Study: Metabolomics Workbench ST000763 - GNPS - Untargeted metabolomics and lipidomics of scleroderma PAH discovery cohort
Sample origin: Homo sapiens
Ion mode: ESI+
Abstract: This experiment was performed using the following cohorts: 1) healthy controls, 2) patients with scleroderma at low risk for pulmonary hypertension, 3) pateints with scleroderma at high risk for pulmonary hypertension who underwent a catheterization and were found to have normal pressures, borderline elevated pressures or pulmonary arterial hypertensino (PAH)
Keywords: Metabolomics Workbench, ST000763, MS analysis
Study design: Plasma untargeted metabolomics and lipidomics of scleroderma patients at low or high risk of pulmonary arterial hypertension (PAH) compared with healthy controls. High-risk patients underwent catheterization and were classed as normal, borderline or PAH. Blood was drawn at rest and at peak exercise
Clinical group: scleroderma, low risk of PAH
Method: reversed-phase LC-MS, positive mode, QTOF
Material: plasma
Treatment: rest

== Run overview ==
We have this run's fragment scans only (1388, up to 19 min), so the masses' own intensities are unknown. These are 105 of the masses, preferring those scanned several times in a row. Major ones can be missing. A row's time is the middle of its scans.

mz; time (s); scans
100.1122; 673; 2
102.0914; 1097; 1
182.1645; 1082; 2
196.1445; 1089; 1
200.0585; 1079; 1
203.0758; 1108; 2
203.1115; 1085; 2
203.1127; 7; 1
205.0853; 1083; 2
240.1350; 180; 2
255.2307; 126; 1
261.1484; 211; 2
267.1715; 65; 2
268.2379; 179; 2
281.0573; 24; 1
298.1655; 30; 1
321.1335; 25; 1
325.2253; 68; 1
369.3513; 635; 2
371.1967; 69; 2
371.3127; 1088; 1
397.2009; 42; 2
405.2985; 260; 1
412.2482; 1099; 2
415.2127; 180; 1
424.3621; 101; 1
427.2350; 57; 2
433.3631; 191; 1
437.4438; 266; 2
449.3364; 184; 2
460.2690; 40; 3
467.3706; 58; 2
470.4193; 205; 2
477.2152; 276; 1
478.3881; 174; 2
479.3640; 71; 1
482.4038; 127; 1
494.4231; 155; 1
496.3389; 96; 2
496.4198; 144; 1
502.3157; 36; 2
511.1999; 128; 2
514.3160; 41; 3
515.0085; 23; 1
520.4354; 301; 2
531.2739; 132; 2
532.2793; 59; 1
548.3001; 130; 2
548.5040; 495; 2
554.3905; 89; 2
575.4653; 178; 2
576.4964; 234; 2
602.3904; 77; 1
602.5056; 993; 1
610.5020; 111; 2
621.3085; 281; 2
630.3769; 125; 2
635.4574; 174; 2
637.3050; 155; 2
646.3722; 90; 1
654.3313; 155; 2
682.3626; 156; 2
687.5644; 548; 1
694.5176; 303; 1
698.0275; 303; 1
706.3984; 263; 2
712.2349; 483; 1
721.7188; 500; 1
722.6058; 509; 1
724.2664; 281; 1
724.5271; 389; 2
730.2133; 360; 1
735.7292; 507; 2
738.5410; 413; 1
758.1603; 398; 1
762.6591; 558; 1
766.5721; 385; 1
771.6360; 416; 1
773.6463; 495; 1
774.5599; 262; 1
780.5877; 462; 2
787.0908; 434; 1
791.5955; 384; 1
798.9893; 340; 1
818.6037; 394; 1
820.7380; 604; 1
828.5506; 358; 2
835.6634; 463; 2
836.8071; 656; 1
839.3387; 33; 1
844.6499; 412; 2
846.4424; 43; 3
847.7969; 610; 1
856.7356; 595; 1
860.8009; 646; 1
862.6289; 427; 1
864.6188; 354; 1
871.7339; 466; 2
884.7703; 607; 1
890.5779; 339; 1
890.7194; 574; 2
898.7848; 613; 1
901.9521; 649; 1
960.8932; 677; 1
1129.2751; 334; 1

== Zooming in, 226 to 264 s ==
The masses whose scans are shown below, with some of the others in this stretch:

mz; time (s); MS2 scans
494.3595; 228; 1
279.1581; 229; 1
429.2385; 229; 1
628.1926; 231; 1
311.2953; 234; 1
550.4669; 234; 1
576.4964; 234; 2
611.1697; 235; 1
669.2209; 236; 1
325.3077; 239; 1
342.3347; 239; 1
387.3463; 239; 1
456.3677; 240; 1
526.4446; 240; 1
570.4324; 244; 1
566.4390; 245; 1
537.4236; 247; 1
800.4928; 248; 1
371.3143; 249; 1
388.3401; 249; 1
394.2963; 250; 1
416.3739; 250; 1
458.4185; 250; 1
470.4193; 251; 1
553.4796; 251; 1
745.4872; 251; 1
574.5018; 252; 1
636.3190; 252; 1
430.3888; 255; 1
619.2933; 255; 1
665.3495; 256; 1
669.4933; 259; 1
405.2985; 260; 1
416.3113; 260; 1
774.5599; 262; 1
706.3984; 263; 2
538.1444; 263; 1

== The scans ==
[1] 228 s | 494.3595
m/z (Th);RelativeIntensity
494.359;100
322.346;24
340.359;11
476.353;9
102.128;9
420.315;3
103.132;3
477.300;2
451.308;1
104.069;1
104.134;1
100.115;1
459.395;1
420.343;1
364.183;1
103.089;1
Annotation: Fragment formulas: 476.353 C25H51NO5P+, 340.359 C22H46NO+, 322.346 C22H44N+. Probably LPE O-20:1, C25H52NO6P, as [M+H]+.

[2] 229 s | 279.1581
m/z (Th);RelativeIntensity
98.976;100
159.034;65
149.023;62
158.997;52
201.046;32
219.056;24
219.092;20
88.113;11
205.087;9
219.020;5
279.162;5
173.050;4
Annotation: Probably not a sample metabolite as such: calcium adduct ion, CaC10H27N2O4+.

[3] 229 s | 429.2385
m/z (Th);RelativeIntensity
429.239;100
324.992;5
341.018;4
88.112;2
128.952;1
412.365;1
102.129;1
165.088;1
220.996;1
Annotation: Reads as siloxane background ion. This scan alone may not settle the call.

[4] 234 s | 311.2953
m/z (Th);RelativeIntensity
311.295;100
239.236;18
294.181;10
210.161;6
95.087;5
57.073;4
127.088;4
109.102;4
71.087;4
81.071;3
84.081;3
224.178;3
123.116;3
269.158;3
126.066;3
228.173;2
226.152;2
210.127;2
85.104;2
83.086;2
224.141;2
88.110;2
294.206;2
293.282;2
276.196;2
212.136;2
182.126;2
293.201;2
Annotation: Small ions: 123.116 C9H15+, 109.102 C8H13+, 84.081 C5H10N+, 83.086 C6H11+, 81.071 C6H9+. Possible markers: 84.081 (lysine or pipecolate immonium).

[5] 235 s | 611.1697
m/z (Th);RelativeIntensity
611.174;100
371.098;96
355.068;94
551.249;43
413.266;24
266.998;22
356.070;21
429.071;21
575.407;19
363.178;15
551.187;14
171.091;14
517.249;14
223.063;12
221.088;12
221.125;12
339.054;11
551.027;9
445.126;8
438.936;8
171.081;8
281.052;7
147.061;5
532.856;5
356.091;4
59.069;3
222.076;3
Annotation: Reads as siloxane background ion. This scan alone may not settle the call.

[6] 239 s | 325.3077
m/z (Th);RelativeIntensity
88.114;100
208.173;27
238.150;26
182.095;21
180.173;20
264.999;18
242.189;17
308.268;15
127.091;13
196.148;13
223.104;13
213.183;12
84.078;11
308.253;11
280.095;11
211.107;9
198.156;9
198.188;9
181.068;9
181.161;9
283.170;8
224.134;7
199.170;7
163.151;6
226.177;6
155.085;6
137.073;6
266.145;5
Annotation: Ion formula probably C21H41O2+. This scan alone may not settle the call.

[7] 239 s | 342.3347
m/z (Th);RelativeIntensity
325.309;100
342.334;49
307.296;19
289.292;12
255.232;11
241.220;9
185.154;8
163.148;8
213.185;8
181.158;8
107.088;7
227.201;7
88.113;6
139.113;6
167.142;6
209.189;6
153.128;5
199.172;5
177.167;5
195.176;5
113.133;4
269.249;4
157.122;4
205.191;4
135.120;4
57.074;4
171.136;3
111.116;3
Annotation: Assigned product ions: 325.309 C21H41O2+, 255.232 C16H31O2+, 213.185 C13H25O2+, 185.154 C11H21O2+, 181.158 C12H21O+, 163.148 C12H19+. Ion formula probably C21H44NO2+.

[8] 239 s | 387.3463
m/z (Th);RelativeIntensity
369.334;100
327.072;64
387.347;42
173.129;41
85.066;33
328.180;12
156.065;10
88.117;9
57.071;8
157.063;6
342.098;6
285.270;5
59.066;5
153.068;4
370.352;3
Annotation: Ion formula C23H47O4+; adduct and structure open. This scan alone may not settle the call.

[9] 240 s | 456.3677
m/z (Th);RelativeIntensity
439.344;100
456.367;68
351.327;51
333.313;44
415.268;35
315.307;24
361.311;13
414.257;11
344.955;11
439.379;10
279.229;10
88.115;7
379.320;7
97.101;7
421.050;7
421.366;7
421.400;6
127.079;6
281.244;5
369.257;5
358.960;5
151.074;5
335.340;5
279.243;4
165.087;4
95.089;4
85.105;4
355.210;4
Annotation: Likely formula C26H46O5 ([M+NH4]+, ion C26H50NO5+). This scan alone may not settle the call.
Structure candidates for C26H46O5 [M+NH4]+, most likely first:
  25% CCCCCCCCCCCCCCCCCC=C1CC(CO)(COC(C)=O)OC1=O
  75% other

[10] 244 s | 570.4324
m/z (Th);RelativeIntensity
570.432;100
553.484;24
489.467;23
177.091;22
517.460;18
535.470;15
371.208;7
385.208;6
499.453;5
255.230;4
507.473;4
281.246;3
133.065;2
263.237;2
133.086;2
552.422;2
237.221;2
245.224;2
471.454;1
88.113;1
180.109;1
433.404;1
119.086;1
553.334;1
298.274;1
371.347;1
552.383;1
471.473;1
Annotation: Small ions: 119.086 C9H11+, 88.113 C5H14N+.

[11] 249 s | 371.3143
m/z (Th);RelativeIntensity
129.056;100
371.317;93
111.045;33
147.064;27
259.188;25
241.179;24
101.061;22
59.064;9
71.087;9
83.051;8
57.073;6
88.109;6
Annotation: Ion formula C22H43O4+; adduct and structure open. This scan alone may not settle the call.

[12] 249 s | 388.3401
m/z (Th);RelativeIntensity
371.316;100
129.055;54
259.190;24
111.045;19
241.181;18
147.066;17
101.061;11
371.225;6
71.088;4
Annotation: Peaks explained: 371.316 C22H43O4+, 259.190 C14H27O4+, 147.066 C6H11O4+, 129.055 C6H9O3+, 111.045 C6H7O2+, 101.061 C5H9O2+. Likely Di(2-ethylhexyl) adipate, CCCCC(CC)COC(=O)CCCCC(=O)OCC(CC)CCCC (C22H42O4, [M+NH4]+). Class: Fatty Acyls.
Structure candidates for C22H42O4 [M+NH4]+, most likely first:
  85% Di(2-ethylhexyl) adipate, CCCCC(CC)COC(=O)CCCCC(=O)OCC(CC)CCCC
  7% Dioctyl adipate, CCCCCCCCOC(=O)CCCCC(=O)OCCCCCCCC
  8% other

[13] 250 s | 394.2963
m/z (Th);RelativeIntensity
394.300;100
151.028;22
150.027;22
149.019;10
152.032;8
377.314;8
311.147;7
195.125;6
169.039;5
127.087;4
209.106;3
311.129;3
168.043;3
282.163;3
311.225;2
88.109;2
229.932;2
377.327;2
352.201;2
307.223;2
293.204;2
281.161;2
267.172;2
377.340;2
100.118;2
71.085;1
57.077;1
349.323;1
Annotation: Small ions: 127.087 C6H11N2O+, 71.085 C5H11+.

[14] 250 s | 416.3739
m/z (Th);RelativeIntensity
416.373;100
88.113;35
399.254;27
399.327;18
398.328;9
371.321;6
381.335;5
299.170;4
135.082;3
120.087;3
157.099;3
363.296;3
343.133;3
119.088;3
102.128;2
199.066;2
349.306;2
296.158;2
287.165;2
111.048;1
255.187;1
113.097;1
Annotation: Ion formula probably C24H50NO4+. This scan alone may not settle the call.

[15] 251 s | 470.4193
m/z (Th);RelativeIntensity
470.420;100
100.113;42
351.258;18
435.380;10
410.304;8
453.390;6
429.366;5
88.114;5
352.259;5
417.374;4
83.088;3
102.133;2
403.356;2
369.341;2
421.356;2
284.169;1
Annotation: Ion formula C28H56NO4+; adduct and structure open. This scan alone may not settle the call.

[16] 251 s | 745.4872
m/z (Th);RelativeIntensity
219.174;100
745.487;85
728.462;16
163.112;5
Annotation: Assigned ions: 728.462 C44H62N3O6+, 219.174 C15H23O+, 163.112 C11H15O+. Tentatively CC(C)(C)c1cc(Cn2c(=O)n(Cc3cc(C(C)(C)C)c(O)c(C(C)(C)C)c3)c(=O)n(Cc3cc(C(C)(C)C)c(O)c(C(C)(C)C)c3)c2=O)ccc1O (C44H61N3O6, [M+NH4]+). Class: Benzene and substituted derivatives.
Structure candidates for C44H61N3O6 [M+NH4]+, most likely first:
  67% CC(C)(C)c1cc(Cn2c(=O)n(Cc3cc(C(C)(C)C)c(O)c(C(C)(C)C)c3)c(=O)n(Cc3cc(C(C)(C)C)c(O)c(C(C)(C)C)c3)c2=O)ccc1O
  33% other

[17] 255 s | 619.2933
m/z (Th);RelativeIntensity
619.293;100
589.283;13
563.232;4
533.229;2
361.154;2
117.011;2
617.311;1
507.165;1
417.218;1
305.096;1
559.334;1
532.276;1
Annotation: Mass differences fit CH2O to 589.283, C4H8 to 563.232.

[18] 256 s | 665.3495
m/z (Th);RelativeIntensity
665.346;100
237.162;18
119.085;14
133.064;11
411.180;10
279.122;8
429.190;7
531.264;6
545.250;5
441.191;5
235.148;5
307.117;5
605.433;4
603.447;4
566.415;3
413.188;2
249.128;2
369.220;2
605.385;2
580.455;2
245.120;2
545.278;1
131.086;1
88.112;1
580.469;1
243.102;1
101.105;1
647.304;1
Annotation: Small ions: 131.086 C10H11+, 88.112 C5H14N+.

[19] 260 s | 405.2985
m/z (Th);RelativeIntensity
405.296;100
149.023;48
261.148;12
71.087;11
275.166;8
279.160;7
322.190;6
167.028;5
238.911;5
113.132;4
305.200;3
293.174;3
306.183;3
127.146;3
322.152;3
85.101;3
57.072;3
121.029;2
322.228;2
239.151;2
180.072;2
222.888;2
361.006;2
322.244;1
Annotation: Tentative formulas, best first: C25H41O4+ 0.43. Small ions: 113.132 C8H17+, 85.101 C6H13+.

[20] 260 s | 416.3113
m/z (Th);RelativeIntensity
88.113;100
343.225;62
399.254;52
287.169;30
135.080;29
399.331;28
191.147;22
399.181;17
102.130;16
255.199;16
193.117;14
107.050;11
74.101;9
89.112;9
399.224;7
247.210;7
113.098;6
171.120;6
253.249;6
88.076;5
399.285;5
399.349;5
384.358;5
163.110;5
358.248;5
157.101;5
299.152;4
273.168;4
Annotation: Small ions: 107.050 C7H7O+, 88.113 C5H14N+, 88.076 C4H10NO+.

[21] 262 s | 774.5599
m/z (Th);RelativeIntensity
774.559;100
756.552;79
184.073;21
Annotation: Fragments: 756.552 C42H79NO8P+, 184.073 C5H15NO4P+. Probably PC 34:2;O, C42H80NO9P, as [M+H]+.

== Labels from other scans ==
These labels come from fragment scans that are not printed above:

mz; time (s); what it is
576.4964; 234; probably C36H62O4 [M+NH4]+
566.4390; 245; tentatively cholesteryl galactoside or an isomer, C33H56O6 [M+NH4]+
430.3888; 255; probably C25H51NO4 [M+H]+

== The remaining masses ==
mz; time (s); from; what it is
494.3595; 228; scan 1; likely LPE O-20:1, C25H52NO6P [M+H]+
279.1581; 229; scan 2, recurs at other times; probably a calcium adduct ion (perhaps background, or a peak's tail)
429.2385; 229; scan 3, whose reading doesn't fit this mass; not assigned
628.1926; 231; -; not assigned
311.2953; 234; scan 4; not assigned
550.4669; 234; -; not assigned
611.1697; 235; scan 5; probably a siloxane background ion
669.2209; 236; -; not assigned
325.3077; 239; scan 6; tentatively C21H41O2+
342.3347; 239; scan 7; tentatively C21H44NO2+
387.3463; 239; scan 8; probably C23H47O4+
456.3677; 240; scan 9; probably C26H46O5 [M+NH4]+
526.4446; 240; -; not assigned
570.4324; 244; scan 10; not assigned
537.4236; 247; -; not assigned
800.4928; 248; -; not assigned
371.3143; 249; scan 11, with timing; probably [M+H]+ of the molecule that gives 388.3401 (likely Di(2-ethylhexyl) adipate), usually a lab contaminant
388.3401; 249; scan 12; likely Di(2-ethylhexyl) adipate, C22H42O4 [M+NH4]+, usually a lab contaminant
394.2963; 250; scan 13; not assigned
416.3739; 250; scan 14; tentatively C24H50NO4+
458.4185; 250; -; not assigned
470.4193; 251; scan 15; probably C28H56NO4+
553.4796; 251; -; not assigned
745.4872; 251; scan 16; tentatively CC(C)(C)c1cc(Cn2c(=O)n(Cc3cc(C(C)(C)C)c(O)c(C(C)(C)C)c3)c(=O)n(Cc3cc(C(C)(C)C)c(O)c(C(C)(C)C)c3)c2=O)ccc1O, C44H61N3O6 [M+NH4]+, usually a lab contaminant
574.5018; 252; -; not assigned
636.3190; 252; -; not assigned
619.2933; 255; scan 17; not assigned
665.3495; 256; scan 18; not assigned
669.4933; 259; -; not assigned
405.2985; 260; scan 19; not assigned
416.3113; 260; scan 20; not assigned
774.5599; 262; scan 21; likely PC 34:2;O, C42H80NO9P [M+H]+
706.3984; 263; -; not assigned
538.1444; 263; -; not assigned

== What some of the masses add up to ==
- At 249 s, 2 masses probably come from one molecule, likely Di(2-ethylhexyl) adipate (C22H42O4), usually a lab contaminant: 388.3401 [M+NH4]+ and 371.3143 [M+H]+.